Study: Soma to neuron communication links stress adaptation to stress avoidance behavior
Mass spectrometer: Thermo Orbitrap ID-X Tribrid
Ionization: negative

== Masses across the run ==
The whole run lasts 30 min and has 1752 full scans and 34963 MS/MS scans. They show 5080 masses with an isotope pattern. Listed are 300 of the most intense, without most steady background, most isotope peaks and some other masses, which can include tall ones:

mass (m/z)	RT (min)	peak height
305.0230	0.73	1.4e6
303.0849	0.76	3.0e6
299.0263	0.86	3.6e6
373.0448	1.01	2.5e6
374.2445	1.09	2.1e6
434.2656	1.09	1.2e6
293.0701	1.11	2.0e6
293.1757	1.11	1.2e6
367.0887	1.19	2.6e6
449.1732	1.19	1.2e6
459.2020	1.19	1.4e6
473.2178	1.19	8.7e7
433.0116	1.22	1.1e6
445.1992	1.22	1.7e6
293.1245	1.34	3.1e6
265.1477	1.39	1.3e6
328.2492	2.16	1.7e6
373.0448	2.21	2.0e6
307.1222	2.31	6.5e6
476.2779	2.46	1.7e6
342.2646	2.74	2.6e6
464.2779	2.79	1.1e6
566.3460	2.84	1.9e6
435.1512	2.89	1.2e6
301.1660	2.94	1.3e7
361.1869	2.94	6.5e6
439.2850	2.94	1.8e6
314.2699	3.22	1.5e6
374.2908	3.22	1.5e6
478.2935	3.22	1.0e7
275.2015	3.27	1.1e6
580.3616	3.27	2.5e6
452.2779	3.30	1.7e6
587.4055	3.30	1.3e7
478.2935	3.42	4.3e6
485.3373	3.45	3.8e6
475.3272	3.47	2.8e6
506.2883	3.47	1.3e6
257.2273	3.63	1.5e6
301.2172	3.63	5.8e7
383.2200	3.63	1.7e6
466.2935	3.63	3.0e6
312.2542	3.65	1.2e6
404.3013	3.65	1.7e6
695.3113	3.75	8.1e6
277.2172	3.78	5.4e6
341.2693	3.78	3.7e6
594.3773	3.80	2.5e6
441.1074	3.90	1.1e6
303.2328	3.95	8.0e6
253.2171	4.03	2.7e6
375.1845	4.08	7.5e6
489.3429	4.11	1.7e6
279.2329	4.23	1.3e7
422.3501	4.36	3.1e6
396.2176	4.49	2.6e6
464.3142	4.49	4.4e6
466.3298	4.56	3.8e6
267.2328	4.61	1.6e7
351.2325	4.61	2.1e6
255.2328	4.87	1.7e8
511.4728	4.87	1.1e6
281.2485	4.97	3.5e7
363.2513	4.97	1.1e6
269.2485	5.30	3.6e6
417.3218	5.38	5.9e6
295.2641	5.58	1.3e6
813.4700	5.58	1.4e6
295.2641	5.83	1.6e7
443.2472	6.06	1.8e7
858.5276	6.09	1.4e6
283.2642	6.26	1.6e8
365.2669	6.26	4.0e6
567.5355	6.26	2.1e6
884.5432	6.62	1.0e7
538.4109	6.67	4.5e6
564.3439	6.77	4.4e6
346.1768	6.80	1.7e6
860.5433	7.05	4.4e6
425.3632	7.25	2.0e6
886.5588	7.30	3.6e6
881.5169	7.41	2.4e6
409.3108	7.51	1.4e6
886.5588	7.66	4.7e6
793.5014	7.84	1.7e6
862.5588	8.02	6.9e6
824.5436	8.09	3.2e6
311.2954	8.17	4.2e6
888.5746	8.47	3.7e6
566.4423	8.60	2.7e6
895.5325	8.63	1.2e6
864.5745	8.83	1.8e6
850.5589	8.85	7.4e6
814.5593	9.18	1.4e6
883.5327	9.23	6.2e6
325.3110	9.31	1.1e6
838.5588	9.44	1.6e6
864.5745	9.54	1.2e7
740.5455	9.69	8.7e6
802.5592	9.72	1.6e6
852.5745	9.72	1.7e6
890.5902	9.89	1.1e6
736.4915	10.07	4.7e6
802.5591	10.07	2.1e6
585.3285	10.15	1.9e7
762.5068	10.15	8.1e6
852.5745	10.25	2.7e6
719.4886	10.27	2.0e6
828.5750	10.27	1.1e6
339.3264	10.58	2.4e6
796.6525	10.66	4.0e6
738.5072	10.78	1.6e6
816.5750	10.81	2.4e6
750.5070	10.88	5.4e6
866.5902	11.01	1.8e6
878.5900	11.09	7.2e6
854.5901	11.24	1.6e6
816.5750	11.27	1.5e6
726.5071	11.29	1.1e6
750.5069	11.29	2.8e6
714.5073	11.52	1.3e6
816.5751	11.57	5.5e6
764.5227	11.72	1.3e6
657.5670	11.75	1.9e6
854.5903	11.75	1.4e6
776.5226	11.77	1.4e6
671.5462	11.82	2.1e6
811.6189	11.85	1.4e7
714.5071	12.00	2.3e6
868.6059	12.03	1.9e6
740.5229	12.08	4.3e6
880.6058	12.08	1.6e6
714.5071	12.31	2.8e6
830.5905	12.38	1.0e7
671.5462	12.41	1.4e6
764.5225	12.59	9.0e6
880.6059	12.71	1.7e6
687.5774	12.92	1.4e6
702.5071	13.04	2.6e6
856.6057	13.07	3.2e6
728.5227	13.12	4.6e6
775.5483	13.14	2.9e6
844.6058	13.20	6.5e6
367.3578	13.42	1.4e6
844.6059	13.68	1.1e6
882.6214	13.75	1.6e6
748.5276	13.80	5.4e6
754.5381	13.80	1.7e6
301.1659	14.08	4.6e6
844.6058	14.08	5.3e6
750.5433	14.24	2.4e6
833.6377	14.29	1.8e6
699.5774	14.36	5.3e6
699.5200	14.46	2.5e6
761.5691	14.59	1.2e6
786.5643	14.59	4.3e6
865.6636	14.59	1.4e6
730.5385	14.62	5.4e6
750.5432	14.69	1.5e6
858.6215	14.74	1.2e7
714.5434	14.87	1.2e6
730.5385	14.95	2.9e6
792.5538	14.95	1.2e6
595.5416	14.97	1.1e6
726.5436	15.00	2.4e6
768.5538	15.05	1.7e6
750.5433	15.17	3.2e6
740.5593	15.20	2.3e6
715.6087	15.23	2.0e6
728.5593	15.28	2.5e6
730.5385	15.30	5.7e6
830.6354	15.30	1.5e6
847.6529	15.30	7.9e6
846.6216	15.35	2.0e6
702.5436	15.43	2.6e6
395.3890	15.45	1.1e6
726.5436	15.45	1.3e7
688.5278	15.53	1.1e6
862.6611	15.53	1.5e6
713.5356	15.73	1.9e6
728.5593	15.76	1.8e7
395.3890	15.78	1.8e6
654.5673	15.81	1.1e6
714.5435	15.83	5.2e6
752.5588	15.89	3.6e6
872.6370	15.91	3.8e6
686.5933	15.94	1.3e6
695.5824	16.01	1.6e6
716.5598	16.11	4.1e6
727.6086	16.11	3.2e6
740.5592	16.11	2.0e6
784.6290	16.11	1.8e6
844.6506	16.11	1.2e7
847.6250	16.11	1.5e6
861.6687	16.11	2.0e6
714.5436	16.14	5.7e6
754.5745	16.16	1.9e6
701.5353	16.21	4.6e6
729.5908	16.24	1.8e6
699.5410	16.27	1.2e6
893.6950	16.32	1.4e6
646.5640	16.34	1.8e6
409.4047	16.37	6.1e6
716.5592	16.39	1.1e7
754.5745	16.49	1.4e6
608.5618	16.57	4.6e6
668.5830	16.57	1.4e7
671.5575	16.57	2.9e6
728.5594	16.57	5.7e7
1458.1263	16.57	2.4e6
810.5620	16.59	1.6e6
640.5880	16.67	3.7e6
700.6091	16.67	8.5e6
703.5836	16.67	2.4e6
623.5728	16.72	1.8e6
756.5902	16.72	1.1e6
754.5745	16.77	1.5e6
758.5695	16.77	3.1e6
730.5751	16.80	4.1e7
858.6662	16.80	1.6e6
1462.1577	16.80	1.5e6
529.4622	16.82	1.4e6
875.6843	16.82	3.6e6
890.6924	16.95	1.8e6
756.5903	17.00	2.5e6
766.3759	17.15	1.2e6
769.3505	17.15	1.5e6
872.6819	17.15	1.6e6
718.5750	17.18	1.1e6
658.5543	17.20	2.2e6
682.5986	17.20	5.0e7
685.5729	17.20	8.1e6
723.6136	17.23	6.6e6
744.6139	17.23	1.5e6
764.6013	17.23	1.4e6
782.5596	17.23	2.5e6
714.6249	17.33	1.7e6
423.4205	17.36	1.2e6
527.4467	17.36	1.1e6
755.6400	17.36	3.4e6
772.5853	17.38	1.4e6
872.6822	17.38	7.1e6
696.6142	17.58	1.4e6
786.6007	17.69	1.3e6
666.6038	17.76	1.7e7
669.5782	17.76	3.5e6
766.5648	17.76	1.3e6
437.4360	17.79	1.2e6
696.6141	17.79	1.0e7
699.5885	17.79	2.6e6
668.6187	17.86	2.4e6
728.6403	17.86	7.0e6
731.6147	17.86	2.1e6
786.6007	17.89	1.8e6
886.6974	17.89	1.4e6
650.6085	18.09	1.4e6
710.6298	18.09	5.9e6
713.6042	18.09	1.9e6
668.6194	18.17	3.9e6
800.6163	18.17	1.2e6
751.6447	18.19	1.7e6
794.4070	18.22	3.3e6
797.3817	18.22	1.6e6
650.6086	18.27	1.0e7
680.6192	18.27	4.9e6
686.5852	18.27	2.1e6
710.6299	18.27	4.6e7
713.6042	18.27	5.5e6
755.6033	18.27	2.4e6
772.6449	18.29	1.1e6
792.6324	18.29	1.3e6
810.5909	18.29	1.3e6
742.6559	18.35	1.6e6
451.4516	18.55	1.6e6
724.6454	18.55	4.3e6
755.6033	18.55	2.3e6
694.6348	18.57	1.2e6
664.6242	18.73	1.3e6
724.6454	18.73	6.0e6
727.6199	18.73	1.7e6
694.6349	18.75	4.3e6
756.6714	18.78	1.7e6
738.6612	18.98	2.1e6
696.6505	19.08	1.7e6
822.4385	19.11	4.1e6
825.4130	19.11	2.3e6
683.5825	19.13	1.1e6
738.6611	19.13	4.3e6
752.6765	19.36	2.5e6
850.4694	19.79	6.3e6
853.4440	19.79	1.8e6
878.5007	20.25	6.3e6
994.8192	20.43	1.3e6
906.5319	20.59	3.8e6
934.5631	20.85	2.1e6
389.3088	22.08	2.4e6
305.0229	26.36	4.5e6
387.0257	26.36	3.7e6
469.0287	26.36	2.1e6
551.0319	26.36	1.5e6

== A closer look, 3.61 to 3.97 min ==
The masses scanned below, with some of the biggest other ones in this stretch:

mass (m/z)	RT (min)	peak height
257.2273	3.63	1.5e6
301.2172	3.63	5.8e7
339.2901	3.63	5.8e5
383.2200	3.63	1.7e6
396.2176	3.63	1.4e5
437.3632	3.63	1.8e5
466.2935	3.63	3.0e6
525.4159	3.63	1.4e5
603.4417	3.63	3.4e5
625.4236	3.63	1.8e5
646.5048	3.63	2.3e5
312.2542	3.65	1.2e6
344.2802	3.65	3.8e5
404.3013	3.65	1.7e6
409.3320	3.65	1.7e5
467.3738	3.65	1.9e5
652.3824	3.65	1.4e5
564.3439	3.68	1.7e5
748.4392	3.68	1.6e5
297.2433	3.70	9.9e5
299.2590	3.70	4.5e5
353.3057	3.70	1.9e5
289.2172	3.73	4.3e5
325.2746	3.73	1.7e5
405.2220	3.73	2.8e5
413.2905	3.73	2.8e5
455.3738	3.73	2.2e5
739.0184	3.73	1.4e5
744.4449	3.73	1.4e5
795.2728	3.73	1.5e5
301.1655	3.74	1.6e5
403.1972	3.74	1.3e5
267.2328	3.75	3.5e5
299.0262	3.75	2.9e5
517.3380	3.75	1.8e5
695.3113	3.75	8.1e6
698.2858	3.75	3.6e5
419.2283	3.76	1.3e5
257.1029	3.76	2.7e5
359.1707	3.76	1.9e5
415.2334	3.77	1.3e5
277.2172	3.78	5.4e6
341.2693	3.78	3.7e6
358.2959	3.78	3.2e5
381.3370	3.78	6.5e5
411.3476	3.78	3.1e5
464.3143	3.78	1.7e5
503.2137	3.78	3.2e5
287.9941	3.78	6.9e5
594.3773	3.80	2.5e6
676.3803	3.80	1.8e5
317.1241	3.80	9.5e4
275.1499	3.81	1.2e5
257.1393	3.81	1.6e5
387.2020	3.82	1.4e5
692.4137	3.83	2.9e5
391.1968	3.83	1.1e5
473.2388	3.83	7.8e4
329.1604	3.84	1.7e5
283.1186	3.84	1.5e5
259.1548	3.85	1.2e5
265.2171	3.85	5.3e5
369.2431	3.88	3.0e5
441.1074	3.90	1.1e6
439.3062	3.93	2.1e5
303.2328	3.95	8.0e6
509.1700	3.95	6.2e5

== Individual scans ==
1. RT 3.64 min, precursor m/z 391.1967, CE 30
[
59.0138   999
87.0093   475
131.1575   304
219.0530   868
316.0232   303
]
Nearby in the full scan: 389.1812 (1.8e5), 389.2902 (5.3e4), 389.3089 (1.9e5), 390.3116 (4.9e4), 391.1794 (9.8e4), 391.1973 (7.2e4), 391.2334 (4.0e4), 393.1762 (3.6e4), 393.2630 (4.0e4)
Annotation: Ion formula probably C18H31O9-. A better scan would help confirm this. The spectrum may be mixed.

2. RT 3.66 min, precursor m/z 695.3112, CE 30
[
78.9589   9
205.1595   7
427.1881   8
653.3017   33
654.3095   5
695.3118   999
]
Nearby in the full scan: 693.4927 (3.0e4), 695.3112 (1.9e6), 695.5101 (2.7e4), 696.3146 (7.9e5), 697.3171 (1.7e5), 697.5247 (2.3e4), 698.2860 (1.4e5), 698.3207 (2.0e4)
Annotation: Tentative formulas, best first: C35H53O10P2- 0.67. Top candidate: [M-H]- of C35H54O10P2. Assuming C35H53O10P2-: fragments: 653.3017 C33H51O9P2-, 427.1881 C21H32O7P-, 205.1595 C14H21O-, 78.9589 O3P-. Mass differences fit C2H2O to 653.3017.

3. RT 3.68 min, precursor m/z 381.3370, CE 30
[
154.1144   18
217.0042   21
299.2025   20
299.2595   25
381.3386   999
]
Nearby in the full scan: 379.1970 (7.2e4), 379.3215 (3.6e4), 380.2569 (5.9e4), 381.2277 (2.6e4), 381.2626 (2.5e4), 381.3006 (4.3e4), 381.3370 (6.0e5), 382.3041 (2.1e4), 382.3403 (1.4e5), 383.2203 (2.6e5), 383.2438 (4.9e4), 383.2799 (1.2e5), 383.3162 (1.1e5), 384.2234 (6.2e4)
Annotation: The ion is C24H45O3-.

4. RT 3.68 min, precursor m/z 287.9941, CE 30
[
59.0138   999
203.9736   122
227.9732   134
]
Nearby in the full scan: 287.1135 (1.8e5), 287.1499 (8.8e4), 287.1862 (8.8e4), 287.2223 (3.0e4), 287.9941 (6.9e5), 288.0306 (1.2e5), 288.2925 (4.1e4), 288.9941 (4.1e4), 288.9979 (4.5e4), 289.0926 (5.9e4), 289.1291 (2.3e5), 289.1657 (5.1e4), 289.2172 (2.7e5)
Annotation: Tentative formulas, best first: C8H8N3O5P2- 0.56; C6H11NO8PS- 0.22. Top candidate: [M-H]- of C8H9N3O5P2. Assuming C8H8N3O5P2-: peaks explained: 227.9732 C6H4N3O3P2-, 203.9736 C4H4N3O3P2-, 59.0138 C2H3O2-. Mass differences fit C2H4O2 to 227.9732.

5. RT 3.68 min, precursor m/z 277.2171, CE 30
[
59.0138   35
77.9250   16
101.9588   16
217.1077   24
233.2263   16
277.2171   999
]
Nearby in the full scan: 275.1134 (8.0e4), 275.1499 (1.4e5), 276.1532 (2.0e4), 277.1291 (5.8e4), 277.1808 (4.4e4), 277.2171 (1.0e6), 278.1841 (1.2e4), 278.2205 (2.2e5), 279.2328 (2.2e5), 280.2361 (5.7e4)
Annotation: Likely formula C18H30O2 ([M-H]-, ion C18H29O2-).

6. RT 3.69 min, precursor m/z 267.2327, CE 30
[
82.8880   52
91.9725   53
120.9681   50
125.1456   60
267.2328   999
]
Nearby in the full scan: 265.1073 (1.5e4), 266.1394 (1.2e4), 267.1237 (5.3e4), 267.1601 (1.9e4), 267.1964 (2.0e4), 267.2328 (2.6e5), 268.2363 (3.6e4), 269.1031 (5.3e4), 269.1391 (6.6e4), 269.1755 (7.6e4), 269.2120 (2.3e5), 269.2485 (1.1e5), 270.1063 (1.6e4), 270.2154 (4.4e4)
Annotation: The ion is C17H31O2-. A better scan would help confirm this.

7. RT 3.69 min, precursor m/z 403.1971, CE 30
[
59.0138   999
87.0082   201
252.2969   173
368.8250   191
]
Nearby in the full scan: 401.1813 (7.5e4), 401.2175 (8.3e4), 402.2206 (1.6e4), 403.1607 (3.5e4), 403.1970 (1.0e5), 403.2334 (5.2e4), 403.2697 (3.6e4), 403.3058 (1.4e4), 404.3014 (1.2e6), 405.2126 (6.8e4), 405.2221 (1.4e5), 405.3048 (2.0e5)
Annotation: Assigned product ions: 87.0082 C3H3O3-, 59.0138 C2H3O2-. Ion formula probably C19H31O9-. The spectrum may be mixed.

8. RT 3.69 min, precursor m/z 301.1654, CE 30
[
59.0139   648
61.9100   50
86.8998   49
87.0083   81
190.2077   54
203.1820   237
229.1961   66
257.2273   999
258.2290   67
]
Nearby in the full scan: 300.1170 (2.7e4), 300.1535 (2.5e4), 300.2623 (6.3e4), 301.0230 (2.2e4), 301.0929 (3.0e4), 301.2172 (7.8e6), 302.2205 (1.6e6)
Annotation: The ion is C15H25O6-. A better scan would help confirm this. The spectrum may be mixed.

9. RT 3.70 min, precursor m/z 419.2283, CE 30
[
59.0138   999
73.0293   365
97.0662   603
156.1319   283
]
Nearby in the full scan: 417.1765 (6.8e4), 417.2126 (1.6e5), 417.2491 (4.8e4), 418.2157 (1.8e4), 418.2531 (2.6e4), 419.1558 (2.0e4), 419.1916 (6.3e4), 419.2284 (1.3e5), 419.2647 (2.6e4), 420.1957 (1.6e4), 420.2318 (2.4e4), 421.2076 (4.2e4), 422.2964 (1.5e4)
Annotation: Fragments: 97.0662 C6H9O-, 73.0293 C3H5O2-, 59.0138 C2H3O2-. Ion formula probably C20H35O9-.

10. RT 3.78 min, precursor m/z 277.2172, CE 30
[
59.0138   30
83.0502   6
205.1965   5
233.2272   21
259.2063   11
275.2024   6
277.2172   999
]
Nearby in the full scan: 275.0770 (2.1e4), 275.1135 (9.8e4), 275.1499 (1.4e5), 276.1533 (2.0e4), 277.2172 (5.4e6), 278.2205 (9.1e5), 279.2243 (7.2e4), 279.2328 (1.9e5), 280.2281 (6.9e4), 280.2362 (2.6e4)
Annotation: Fragment formulas: 259.2063 C18H27O-, 233.2272 C17H29-, 205.1965 C15H25-, 83.0502 C5H7O-, 59.0138 C2H3O2-. The ion is C18H29O2-.

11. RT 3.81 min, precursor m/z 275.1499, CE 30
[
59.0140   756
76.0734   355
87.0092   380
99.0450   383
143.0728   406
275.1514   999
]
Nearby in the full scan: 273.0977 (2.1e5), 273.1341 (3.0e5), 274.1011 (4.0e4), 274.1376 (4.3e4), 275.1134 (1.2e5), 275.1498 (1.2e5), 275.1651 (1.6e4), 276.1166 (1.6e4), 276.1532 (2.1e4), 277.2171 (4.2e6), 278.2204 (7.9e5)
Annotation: Assigned product ions: 99.0450 C5H7O2-, 87.0092 C3H3O3-, 59.0140 C2H3O2-. The ion is C13H23O6-.

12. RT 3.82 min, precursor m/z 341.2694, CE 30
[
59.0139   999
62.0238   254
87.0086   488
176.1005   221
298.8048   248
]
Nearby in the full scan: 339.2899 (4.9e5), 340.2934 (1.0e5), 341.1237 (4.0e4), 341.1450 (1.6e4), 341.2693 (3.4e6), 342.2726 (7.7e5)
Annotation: Assigned product ions: 87.0086 C3H3O3-, 59.0139 C2H3O2-. The ion is C20H37O4-.

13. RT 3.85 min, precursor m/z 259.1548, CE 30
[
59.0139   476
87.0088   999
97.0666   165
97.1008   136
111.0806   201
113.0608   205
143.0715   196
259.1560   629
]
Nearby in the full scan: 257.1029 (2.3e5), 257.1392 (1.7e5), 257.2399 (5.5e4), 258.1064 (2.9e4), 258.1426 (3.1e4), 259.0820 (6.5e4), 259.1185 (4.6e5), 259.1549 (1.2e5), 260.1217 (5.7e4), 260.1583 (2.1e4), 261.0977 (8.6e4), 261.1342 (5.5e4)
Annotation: Assigned product ions: 113.0608 C6H9O2-, 111.0806 C7H11O-, 87.0088 C3H3O3-, 59.0139 C2H3O2-. The ion is C13H23O5-.

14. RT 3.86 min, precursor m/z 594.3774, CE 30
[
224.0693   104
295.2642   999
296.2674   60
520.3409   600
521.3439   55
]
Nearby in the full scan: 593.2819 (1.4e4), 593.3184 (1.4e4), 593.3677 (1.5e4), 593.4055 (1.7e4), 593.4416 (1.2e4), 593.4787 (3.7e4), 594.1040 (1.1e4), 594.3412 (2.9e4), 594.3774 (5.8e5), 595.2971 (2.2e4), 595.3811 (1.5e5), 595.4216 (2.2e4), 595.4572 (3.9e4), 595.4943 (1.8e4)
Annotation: Assigned ions: 520.3409 C26H51NO7P-, 295.2642 C19H35O2-. Tentatively the lipid LPC 19:1 (C27H54NO7P, [M+CH3COO]-).

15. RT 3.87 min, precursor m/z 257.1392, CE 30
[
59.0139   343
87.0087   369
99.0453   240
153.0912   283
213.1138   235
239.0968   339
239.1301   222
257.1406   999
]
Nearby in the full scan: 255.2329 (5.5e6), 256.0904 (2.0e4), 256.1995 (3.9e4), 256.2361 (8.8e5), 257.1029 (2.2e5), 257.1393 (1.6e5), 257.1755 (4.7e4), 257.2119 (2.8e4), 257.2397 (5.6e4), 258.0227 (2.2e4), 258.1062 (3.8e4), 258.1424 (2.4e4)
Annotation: Fragments: 87.0087 C3H3O3-, 59.0139 C2H3O2-. Ion formula probably C13H21O5-. The spectrum may be mixed.
Chance of each structure for C13H22O5 [M-H]-:
CC(=O)C(C(C)=O)(C(=O)CC(C)(C)O)C(C)(C)O: 0.16
3,7-dihydroxy-4,8-dimethyl-5-oxoundec-10-enoic acid, C=CCC(C)C(O)CC(=O)C(C)C(O)CC(=O)O: 0.11
not listed: 0.73

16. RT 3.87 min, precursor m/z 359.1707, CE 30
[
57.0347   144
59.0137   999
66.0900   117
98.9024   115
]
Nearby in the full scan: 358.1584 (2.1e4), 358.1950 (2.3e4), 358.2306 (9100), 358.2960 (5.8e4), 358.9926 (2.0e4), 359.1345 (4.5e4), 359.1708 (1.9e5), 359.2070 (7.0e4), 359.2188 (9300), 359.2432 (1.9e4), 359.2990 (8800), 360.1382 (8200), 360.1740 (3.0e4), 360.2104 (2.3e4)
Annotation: Fragment formulas: 59.0137 C2H3O2-, 57.0347 C3H5O-. The ion is C17H27O8-.

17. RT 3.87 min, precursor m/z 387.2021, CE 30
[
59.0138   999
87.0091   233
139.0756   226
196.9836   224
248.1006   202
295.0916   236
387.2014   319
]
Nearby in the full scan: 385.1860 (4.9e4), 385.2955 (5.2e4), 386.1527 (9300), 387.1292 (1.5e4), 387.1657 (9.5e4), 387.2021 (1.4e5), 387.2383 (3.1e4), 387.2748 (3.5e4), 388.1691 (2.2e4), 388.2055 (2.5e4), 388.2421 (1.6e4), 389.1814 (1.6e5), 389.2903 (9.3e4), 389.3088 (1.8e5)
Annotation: Fragments: 139.0756 C8H11O2-, 87.0091 C3H3O3-, 59.0138 C2H3O2-. Ion formula probably C19H31O8-. The spectrum may be mixed.

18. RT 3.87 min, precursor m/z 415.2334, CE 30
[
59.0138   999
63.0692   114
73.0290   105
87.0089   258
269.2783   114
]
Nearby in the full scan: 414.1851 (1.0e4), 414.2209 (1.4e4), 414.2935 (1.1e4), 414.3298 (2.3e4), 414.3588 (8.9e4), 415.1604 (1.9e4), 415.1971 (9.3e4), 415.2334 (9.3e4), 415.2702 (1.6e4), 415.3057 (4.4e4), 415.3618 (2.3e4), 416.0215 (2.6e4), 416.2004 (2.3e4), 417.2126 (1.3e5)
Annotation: Peaks explained: 87.0089 C3H3O3-, 73.0290 C3H5O2-, 59.0138 C2H3O2-. The ion is C21H35O8-.

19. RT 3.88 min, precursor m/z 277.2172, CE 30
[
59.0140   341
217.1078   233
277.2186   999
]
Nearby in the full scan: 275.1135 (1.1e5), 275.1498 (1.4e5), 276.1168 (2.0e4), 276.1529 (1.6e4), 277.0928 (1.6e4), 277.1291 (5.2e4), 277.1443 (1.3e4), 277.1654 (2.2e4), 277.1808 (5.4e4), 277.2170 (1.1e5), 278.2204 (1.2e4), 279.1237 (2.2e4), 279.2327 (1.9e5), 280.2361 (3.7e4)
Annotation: Likely formula C18H30O2 ([M-H]-, ion C18H29O2-). A better scan would help confirm this. The spectrum may be mixed.

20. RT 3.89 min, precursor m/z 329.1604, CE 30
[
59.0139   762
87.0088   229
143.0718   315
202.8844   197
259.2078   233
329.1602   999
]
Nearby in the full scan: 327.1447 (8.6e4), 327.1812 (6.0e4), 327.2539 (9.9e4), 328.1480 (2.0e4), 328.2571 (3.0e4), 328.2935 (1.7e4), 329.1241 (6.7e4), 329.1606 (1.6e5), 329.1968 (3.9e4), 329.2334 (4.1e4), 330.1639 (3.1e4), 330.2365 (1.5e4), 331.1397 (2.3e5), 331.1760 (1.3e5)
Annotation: Fragments: 143.0718 C7H11O3-, 87.0088 C3H3O3-, 59.0139 C2H3O2-. Ion formula probably C16H25O7-.

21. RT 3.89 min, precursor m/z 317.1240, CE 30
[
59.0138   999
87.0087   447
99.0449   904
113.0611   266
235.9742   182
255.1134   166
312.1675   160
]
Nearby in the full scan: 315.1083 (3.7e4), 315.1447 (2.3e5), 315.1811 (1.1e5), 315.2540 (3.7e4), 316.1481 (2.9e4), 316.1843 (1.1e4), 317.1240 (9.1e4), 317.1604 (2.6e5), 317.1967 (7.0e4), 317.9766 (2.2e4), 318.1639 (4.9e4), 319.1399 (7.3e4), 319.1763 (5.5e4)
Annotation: The ion is C14H21O8-. A better scan would help confirm this. The spectrum may be mixed.

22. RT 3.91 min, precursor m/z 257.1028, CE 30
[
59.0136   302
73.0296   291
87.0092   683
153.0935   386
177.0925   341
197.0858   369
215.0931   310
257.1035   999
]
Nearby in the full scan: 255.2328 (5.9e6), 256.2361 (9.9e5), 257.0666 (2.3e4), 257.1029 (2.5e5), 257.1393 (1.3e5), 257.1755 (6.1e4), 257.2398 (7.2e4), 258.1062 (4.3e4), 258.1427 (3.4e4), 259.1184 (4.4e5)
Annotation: Fragment formulas: 215.0931 C10H15O5-, 177.0925 C11H13O2-, 87.0092 C3H3O3-. Ion formula probably C12H17O6-. The spectrum may be mixed.
Chance of each structure for C12H18O6 [M-H]-:
3-acetyloxy-4-hydroxy-6-oxodec-4-enoic acid, CCCCC(=O)C=C(O)C(CC(=O)O)OC(C)=O: 0.16
COC(=O)CC(CC=C(C)C)(OC(C)=O)C(=O)O: 0.07
diacetyl 2,2-diethylbutanedioate, CCC(CC)(CC(=O)OC(C)=O)C(=O)OC(C)=O: 0.04
not listed: 0.73

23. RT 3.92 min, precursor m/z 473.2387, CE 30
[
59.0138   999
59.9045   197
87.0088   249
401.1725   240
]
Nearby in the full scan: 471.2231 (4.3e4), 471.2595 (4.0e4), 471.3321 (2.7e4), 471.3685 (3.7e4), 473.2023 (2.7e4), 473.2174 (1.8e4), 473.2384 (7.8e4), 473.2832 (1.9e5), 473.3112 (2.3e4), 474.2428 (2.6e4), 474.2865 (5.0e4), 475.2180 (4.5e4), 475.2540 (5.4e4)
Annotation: Ion formula probably C23H37O10-. Another ion of the same compound would help confirm this. The spectrum may be mixed.

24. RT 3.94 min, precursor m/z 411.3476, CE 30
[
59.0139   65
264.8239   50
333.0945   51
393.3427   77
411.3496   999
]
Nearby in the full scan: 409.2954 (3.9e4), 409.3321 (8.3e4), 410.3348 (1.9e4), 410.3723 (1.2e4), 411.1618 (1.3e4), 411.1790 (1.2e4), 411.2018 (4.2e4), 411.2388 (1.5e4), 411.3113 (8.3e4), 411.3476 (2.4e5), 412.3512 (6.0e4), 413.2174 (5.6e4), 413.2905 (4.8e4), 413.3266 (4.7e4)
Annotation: Ion formula probably C25H47O4-.

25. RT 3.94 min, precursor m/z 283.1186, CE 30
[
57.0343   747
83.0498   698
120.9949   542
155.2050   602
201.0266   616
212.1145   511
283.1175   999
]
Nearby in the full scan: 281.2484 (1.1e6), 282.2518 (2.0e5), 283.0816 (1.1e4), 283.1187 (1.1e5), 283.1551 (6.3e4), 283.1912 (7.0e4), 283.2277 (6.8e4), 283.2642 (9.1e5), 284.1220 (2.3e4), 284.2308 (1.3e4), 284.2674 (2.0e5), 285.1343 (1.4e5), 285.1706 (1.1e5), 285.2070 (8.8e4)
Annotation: The ion is C14H19O6-. A better scan would help confirm this. The spectrum may be mixed.

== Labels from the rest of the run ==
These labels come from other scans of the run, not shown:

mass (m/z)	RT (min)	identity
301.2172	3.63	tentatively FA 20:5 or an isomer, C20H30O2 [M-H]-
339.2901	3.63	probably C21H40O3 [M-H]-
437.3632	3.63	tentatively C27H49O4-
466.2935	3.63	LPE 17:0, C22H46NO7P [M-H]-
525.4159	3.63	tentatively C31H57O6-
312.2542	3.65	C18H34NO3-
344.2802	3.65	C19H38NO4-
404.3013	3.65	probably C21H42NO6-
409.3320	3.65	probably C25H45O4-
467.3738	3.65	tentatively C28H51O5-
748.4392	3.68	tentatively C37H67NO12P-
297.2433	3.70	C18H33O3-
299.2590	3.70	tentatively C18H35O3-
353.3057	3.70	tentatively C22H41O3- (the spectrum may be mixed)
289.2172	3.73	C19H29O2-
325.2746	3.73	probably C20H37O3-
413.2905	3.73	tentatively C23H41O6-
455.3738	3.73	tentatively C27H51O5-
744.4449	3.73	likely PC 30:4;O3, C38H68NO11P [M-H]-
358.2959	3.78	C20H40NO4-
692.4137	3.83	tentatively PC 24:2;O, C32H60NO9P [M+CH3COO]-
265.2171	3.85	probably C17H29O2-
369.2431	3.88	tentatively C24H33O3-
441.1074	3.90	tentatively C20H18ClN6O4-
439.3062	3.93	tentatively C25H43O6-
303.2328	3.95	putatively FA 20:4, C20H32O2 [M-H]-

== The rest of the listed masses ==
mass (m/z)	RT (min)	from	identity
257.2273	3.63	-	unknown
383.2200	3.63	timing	probably [M-H+CH3COONa]- of the molecule that gives 301.2172 (tentatively FA 20:5 or an isomer)
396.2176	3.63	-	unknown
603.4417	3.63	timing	probably [2M-H]- of the molecule that gives 301.2172 (tentatively FA 20:5 or an isomer)
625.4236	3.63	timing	probably [2M+Na-2H]- of the molecule that gives 301.2172 (tentatively FA 20:5 or an isomer)
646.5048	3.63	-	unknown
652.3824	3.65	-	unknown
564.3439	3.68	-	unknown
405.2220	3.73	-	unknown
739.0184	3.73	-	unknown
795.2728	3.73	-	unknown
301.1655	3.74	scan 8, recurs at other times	probably C15H25O6- (the spectrum may be mixed) (perhaps background, or a peak's tail)
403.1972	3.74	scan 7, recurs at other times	tentatively C19H31O9- (the spectrum may be mixed) (perhaps background, or a peak's tail)
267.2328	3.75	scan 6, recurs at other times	probably C17H31O2- (perhaps background, or a peak's tail)
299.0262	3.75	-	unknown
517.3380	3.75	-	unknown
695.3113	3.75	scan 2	unknown
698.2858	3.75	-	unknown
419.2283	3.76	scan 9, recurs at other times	tentatively C20H35O9- (perhaps background, or a peak's tail)
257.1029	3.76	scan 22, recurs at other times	tentatively C12H17O6- (the spectrum may be mixed) (perhaps background, or a peak's tail)
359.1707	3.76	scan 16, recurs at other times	C17H27O8- (perhaps background, or a peak's tail)
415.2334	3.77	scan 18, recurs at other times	C21H35O8- (perhaps background, or a peak's tail)
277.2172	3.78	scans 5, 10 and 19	probably C18H30O2 [M-H]-
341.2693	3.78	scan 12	C20H37O4-
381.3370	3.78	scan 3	probably C24H45O3-
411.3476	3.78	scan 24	tentatively C25H47O4-
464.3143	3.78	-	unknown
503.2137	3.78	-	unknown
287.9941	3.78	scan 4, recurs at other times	unknown (perhaps background, or a peak's tail)
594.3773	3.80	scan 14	tentatively LPC 19:1, C27H54NO7P [M+CH3COO]-
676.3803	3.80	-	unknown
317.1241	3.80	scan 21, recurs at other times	probably C14H21O8- (the spectrum may be mixed) (perhaps background, or a peak's tail)
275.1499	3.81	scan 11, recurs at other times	C13H23O6- (perhaps background, or a peak's tail)
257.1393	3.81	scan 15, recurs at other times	tentatively C13H21O5- (the spectrum may be mixed) (perhaps background, or a peak's tail)
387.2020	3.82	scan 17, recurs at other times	tentatively C19H31O8- (the spectrum may be mixed) (perhaps background, or a peak's tail)
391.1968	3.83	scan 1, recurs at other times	tentatively C18H31O9- (the spectrum may be mixed) (perhaps background, or a peak's tail)
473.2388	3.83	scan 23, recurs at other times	tentatively C23H37O10- (the spectrum may be mixed) (perhaps background, or a peak's tail)
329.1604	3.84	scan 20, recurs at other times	tentatively C16H25O7- (perhaps background, or a peak's tail)
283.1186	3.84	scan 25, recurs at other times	probably C14H19O6- (the spectrum may be mixed) (perhaps background, or a peak's tail)
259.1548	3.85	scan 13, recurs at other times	C13H23O5- (perhaps background, or a peak's tail)
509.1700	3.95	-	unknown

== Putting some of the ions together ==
- At 3.63 min, 4 masses probably come from one molecule, tentatively FA 20:5 or an isomer (C20H30O2): 301.2172 [M-H]-, 383.2200 [M-H+CH3COONa]-, 603.4417 [2M-H]- and 625.4236 [2M+Na-2H]-.